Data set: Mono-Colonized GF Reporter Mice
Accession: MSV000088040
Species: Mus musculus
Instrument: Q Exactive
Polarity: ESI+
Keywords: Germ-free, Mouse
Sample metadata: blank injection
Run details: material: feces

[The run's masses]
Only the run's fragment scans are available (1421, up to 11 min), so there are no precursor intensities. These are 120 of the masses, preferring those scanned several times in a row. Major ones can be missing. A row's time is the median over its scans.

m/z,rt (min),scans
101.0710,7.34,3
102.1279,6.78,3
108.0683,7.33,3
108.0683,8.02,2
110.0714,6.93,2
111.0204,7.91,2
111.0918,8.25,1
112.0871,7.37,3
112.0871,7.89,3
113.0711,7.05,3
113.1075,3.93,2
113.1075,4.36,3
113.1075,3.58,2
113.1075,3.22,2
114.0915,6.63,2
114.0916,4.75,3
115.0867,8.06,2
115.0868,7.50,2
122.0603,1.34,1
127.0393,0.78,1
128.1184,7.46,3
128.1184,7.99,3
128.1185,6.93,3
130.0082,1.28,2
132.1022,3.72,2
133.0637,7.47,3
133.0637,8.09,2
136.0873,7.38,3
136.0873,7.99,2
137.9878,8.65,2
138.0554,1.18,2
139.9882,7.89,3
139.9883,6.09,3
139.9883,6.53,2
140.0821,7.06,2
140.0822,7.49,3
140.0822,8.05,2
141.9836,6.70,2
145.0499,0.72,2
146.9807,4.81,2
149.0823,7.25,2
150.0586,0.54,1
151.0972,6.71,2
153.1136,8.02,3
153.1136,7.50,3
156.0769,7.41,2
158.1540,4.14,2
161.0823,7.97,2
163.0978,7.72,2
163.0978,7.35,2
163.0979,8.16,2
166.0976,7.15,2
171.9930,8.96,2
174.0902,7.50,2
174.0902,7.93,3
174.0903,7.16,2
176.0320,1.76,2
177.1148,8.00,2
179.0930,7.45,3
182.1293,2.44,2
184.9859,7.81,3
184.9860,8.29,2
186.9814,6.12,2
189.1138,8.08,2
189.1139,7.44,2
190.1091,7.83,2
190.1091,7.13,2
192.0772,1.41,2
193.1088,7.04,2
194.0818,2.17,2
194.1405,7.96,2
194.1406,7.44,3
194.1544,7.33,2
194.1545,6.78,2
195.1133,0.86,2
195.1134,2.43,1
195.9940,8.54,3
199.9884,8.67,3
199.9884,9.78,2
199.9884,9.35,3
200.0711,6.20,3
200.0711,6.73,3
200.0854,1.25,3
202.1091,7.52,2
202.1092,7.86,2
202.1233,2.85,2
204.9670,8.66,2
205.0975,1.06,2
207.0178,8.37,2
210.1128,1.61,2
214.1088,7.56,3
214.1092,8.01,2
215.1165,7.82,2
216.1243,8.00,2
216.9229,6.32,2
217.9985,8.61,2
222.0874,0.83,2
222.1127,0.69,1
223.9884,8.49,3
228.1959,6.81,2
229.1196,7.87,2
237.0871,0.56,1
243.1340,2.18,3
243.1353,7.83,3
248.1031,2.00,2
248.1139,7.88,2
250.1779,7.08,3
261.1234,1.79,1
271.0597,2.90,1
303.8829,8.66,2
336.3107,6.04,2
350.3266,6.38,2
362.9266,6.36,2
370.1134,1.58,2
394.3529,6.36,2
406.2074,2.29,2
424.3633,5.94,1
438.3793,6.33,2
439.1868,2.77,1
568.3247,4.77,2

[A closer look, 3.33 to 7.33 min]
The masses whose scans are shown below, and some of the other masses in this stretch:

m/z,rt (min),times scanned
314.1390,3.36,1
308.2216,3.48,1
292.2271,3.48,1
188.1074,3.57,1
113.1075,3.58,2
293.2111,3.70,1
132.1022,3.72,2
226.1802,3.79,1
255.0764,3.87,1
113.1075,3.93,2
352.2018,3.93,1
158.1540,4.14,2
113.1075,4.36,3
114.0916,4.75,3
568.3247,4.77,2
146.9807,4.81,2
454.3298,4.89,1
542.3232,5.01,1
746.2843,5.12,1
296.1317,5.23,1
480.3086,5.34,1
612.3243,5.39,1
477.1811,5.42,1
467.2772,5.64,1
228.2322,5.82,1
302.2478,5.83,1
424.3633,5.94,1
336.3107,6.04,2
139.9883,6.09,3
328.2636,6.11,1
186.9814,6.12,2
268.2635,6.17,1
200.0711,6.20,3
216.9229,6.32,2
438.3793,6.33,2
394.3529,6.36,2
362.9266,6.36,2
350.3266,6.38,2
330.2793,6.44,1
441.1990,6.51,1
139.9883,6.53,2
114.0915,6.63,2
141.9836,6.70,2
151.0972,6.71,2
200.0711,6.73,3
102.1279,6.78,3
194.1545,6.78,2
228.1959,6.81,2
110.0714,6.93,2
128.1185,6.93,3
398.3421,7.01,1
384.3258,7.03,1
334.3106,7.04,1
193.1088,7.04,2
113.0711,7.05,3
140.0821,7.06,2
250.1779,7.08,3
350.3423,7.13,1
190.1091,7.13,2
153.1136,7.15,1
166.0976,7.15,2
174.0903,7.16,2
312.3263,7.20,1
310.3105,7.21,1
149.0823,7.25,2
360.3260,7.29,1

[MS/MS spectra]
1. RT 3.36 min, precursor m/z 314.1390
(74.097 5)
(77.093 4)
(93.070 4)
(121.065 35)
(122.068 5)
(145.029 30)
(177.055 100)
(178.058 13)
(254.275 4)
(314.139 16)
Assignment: [M+H]+, C18H19NO4, COc1cc(C=CC(O)=NCCc2ccc(O)cc2)ccc1O, feruloyltyramine [level 2].
Peaks: 314.139 precursor; 177.055 C10H9O3+; 145.029 C9H5O2+; 121.065 C8H9O+ from *CCc1ccc(O)cc1; 93.070 C7H9+

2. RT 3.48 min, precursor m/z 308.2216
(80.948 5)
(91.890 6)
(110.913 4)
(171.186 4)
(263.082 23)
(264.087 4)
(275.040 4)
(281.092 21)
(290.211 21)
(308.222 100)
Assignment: Neutral losses: H2O to 290.211. By mass alone: 171.186 C10H23N2+.

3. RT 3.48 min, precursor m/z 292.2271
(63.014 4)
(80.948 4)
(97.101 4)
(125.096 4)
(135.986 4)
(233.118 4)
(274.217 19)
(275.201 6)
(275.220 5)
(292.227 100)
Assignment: Ion formula C18H30NO2+; adduct and structure open. (p = 0.96).
Peaks: 292.227 precursor; 275.201 C18H27O2+; 274.217 C18H28NO+; 125.096 C8H13O+; 97.101 C7H13+

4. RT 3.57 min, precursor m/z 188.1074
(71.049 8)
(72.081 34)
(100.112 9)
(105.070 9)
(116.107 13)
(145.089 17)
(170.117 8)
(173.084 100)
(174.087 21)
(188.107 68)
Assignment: Likely formula C12H13NO ([M+H]+, ion C12H14NO+). (p = 0.74).
Peaks: 188.107 precursor; 173.084 C11H11NO+•; 145.089 C10H11N+•; 105.070 C8H9+; 72.081 C4H10N+; 71.049 C4H7O+

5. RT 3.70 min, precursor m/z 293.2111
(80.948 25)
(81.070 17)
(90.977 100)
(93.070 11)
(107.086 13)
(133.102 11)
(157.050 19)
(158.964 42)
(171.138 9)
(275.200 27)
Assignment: Best ion formula, uncertain: C18H29O3+. Another ion of the same compound would help confirm this. Much of the strong signal is not assigned to this ion.

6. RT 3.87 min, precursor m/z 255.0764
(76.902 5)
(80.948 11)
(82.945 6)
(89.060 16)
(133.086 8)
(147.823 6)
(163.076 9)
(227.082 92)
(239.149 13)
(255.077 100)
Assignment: Best ion formula, uncertain: C14H11N2O3+. (p = 0.75).
Peaks: 255.077 precursor; 227.082 C13H11N2O2+

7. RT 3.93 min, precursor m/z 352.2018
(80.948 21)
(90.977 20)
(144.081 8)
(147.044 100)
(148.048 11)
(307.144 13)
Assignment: Best ion formula, uncertain: C21H26N3O2+. (p = 0.73).
Peaks: 307.144 C19H19N2O2+; 147.044 C9H7O2+; 144.081 C10H10N+

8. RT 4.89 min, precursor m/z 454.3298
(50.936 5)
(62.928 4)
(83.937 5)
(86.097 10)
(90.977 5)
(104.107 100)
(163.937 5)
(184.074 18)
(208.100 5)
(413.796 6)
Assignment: Probably LPC O-14:0, C22H48NO6P, as [M+H]+. (p = 0.77).
Peaks: 184.074 C5H15NO4P+; 104.107 C5H14NO+; 86.097 C5H12N+

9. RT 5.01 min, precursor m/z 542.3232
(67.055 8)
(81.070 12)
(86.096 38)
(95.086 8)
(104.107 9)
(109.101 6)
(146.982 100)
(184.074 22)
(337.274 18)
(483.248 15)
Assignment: Likely formula C26H50NO7P ([M+Na]+, ion C26H50NNaO7P+). (p = 0.95).
Peaks: 483.248 C23H41NaO7P+; 337.274 C21H37O3+; 146.982 C2H5NaO4P+; 109.101 C8H13+; 104.107 C5H14NO+; 95.086 C7H11+; 86.096 C5H12N+; 81.070 C6H9+; 67.055 C5H7+

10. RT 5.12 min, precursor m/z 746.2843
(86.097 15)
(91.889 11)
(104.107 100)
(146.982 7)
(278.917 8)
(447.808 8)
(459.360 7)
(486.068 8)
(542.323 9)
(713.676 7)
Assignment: By mass alone: 104.107 C5H14NO+, 86.097 C5H12N+.

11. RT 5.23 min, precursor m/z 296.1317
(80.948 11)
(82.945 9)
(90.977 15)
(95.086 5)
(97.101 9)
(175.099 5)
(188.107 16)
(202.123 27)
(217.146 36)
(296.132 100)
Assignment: Best ion formula, uncertain: C15H22NO3S+. (p = 0.55).
Peaks: 296.132 precursor; 217.146 C14H19NO+•; 202.123 C13H16NO+; 188.107 C12H14NO+; 175.099 C11H13NO+•; 97.101 C7H13+; 95.086 C7H11+

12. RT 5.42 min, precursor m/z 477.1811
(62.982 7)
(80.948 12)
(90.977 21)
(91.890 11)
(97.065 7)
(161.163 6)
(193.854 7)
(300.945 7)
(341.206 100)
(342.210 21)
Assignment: By mass alone: 97.065 C6H9O+.

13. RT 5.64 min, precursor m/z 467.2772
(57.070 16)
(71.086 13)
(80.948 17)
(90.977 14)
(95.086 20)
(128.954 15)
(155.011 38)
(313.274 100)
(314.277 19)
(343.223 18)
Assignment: Likely formula C22H43O8P ([M+H]+, ion C22H44O8P+). (p = 0.77).
Peaks: 313.274 C19H37O3+; 155.011 C3H8O5P+; 95.086 C7H11+; 71.086 C5H11+; 57.070 C4H9+

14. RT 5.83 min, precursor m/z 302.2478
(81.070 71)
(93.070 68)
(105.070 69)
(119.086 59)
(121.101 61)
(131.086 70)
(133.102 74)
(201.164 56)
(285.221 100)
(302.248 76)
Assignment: Ion formula C20H32NO+; adduct and structure open. (p = 0.98).
Peaks: 302.248 precursor; 285.221 C20H29O+; 201.164 C15H21+; 133.102 C10H13+; 131.086 C10H11+; 121.101 C9H13+; 119.086 C9H11+; 105.070 C8H9+; 93.070 C7H9+; 81.070 C6H9+

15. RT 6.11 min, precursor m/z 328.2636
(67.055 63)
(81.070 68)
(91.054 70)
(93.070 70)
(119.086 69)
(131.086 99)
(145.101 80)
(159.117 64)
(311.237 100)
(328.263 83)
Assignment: Ion formula C22H34NO+; adduct and structure open. (p = 0.98).
Peaks: 328.263 precursor; 311.237 C22H31O+; 159.117 C12H15+; 145.101 C11H13+; 131.086 C10H11+; 119.086 C9H11+; 93.070 C7H9+; 91.054 C7H7+; 81.070 C6H9+; 67.055 C5H7+

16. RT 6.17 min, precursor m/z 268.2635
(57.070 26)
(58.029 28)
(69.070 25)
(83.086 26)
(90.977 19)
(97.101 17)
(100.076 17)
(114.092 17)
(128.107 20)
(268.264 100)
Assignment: Ion formula C17H34NO+; adduct and structure open. (p = 1.00). Likely class: Fatty Acyls.
Peaks: 268.264 precursor; 128.107 C7H14NO+; 114.092 C6H12NO+; 100.076 C5H10NO+; 97.101 C7H13+; 83.086 C6H11+; 69.070 C5H9+; 58.029 C2H4NO+; 57.070 C4H9+

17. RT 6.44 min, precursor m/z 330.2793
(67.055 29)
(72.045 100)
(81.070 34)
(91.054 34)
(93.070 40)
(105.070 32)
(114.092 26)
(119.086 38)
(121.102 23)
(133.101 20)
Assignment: Ion formula C22H36NO+; adduct and structure open. (p = 0.99).
Peaks: 133.101 C10H13+; 121.102 C9H13+; 119.086 C9H11+; 114.092 C6H12NO+; 105.070 C8H9+; 93.070 C7H9+; 91.054 C7H7+; 81.070 C6H9+; 72.045 C3H6NO+; 67.055 C5H7+

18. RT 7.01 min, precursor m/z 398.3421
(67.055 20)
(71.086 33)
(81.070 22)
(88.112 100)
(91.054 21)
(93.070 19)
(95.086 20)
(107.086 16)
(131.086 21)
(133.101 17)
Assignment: [M+H]+ of *NCCCCC with * = one 22:6 acyl chain, C27H43NO; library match, given at the level the spectrum supports. The chain is known only by its carbons and double bonds.
Peaks: 133.101 C10H13+; 131.086 C10H11+; 107.086 C8H11+; 95.086 C7H11+; 93.070 C7H9+; 91.054 C7H7+; 88.112 C5H14N+; 81.070 C6H9+; 71.086 C5H11+; 67.055 C5H7+

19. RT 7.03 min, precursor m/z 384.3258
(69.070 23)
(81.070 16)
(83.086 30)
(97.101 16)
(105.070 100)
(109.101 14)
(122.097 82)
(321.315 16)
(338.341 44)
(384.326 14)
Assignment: Tentatively the lipid FA 18:2 amide of phenethylamine (C26H41NO, [M+H]+). (p = 0.56).
Peaks: 384.326 precursor; 122.097 C8H12N+; 109.101 C8H13+; 105.070 C8H9+; 97.101 C7H13+; 83.086 C6H11+; 81.070 C6H9+; 69.070 C5H9+

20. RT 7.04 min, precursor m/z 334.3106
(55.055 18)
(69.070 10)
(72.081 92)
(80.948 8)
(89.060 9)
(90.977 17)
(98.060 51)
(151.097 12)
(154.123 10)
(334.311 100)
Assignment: Ion formula C22H40NO+; adduct and structure open. (p = 1.00).
Peaks: 334.311 precursor; 154.123 C9H16NO+; 98.060 C5H8NO+; 72.081 C4H10N+; 69.070 C5H9+; 55.055 C4H7+

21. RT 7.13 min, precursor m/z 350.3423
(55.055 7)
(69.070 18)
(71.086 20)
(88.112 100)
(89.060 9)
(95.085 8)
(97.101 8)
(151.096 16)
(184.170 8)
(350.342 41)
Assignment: [M+H]+ of C23H43NO; probably amylamine-C18:2, CCCCCC=CCC=CCCCCCCCC(=O)NCCCCC or a near isomer. (p = 0.86).
Peaks: 350.342 precursor; 184.170 C11H22NO+; 97.101 C7H13+; 95.085 C7H11+; 88.112 C5H14N+; 71.086 C5H11+; 69.070 C5H9+; 55.055 C4H7+
Structure candidates for C23H43NO [M+H]+, most likely first: amylamine-C18:2, CCCCCC=CCC=CCCCCCCCC(=O)NCCCCC 35%; other 65%

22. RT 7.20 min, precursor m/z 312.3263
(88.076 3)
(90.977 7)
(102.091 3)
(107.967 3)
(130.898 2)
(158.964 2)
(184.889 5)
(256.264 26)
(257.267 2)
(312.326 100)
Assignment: Likely formula C20H41NO ([M+H]+, ion C20H42NO+). (p = 0.98).
Peaks: 312.326 precursor; 256.264 C16H34NO+; 102.091 C5H12NO+; 88.076 C4H10NO+

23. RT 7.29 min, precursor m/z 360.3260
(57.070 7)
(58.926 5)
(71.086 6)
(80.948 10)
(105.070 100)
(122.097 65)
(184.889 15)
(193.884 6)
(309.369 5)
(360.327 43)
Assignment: Likely formula C24H41NO ([M+H]+, ion C24H42NO+). (p = 0.96).
Peaks: 360.327 precursor; 122.097 C8H12N+; 105.070 C8H9+; 71.086 C5H11+; 57.070 C4H9+

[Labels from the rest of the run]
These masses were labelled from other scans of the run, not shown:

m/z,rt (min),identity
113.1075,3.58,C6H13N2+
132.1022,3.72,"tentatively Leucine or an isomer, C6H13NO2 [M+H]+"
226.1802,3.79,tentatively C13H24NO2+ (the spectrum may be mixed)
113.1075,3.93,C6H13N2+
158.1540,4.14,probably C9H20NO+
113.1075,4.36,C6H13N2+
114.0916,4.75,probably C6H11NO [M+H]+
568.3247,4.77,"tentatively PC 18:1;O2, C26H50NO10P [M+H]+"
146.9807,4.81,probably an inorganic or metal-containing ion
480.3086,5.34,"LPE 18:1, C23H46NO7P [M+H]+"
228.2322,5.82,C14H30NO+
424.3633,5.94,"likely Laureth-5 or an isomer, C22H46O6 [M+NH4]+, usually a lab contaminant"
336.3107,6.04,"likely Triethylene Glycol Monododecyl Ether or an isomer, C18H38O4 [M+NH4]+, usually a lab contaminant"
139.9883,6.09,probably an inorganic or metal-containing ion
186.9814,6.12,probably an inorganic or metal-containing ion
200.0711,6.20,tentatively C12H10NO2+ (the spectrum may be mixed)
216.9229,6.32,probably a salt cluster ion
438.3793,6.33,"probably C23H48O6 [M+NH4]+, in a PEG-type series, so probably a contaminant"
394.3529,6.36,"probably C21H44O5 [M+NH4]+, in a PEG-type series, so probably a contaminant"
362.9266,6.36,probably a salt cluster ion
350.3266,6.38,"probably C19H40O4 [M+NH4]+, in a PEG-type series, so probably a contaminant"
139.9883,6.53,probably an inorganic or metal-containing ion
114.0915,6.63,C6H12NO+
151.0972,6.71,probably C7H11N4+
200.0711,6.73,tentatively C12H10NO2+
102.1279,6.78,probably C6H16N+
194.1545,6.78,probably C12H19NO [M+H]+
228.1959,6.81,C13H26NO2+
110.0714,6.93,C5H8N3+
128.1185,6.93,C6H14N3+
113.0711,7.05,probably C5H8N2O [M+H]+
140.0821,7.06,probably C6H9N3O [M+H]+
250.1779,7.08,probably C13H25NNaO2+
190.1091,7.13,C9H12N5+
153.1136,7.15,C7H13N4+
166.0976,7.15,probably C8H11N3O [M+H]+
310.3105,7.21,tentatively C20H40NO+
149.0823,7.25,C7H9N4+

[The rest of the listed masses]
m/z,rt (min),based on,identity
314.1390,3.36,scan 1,"putatively feruloyltyramine, C18H19NO4 [M+H]+"
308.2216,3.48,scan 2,unassigned
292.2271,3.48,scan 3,C18H30NO2+
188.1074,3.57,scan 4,probably C12H13NO [M+H]+
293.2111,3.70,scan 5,tentatively C18H29O3+ (the spectrum may be mixed)
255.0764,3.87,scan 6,tentatively C14H11N2O3+
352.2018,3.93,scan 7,tentatively C21H26N3O2+
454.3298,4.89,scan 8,"likely LPC O-14:0, C22H48NO6P [M+H]+"
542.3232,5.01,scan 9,probably C26H50NO7P [M+Na]+
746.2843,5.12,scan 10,unassigned
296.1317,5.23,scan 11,tentatively C15H22NO3S+
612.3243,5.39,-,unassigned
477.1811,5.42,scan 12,unassigned
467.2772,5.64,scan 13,probably C22H43O8P [M+H]+
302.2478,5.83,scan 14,C20H32NO+
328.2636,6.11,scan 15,C22H34NO+
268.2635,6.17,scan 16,C17H34NO+
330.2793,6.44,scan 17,C22H36NO+
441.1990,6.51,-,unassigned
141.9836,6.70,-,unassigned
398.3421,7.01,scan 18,probably C27H43NO [M+H]+
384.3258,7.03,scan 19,"tentatively FA 18:2 amide of phenethylamine, C26H41NO [M+H]+"
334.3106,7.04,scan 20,C22H40NO+
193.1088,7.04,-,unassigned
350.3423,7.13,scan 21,"likely amylamine-C18:2 or an isomer, C23H43NO [M+H]+"
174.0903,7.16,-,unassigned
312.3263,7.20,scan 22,probably C20H41NO [M+H]+
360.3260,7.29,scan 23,probably C24H41NO [M+H]+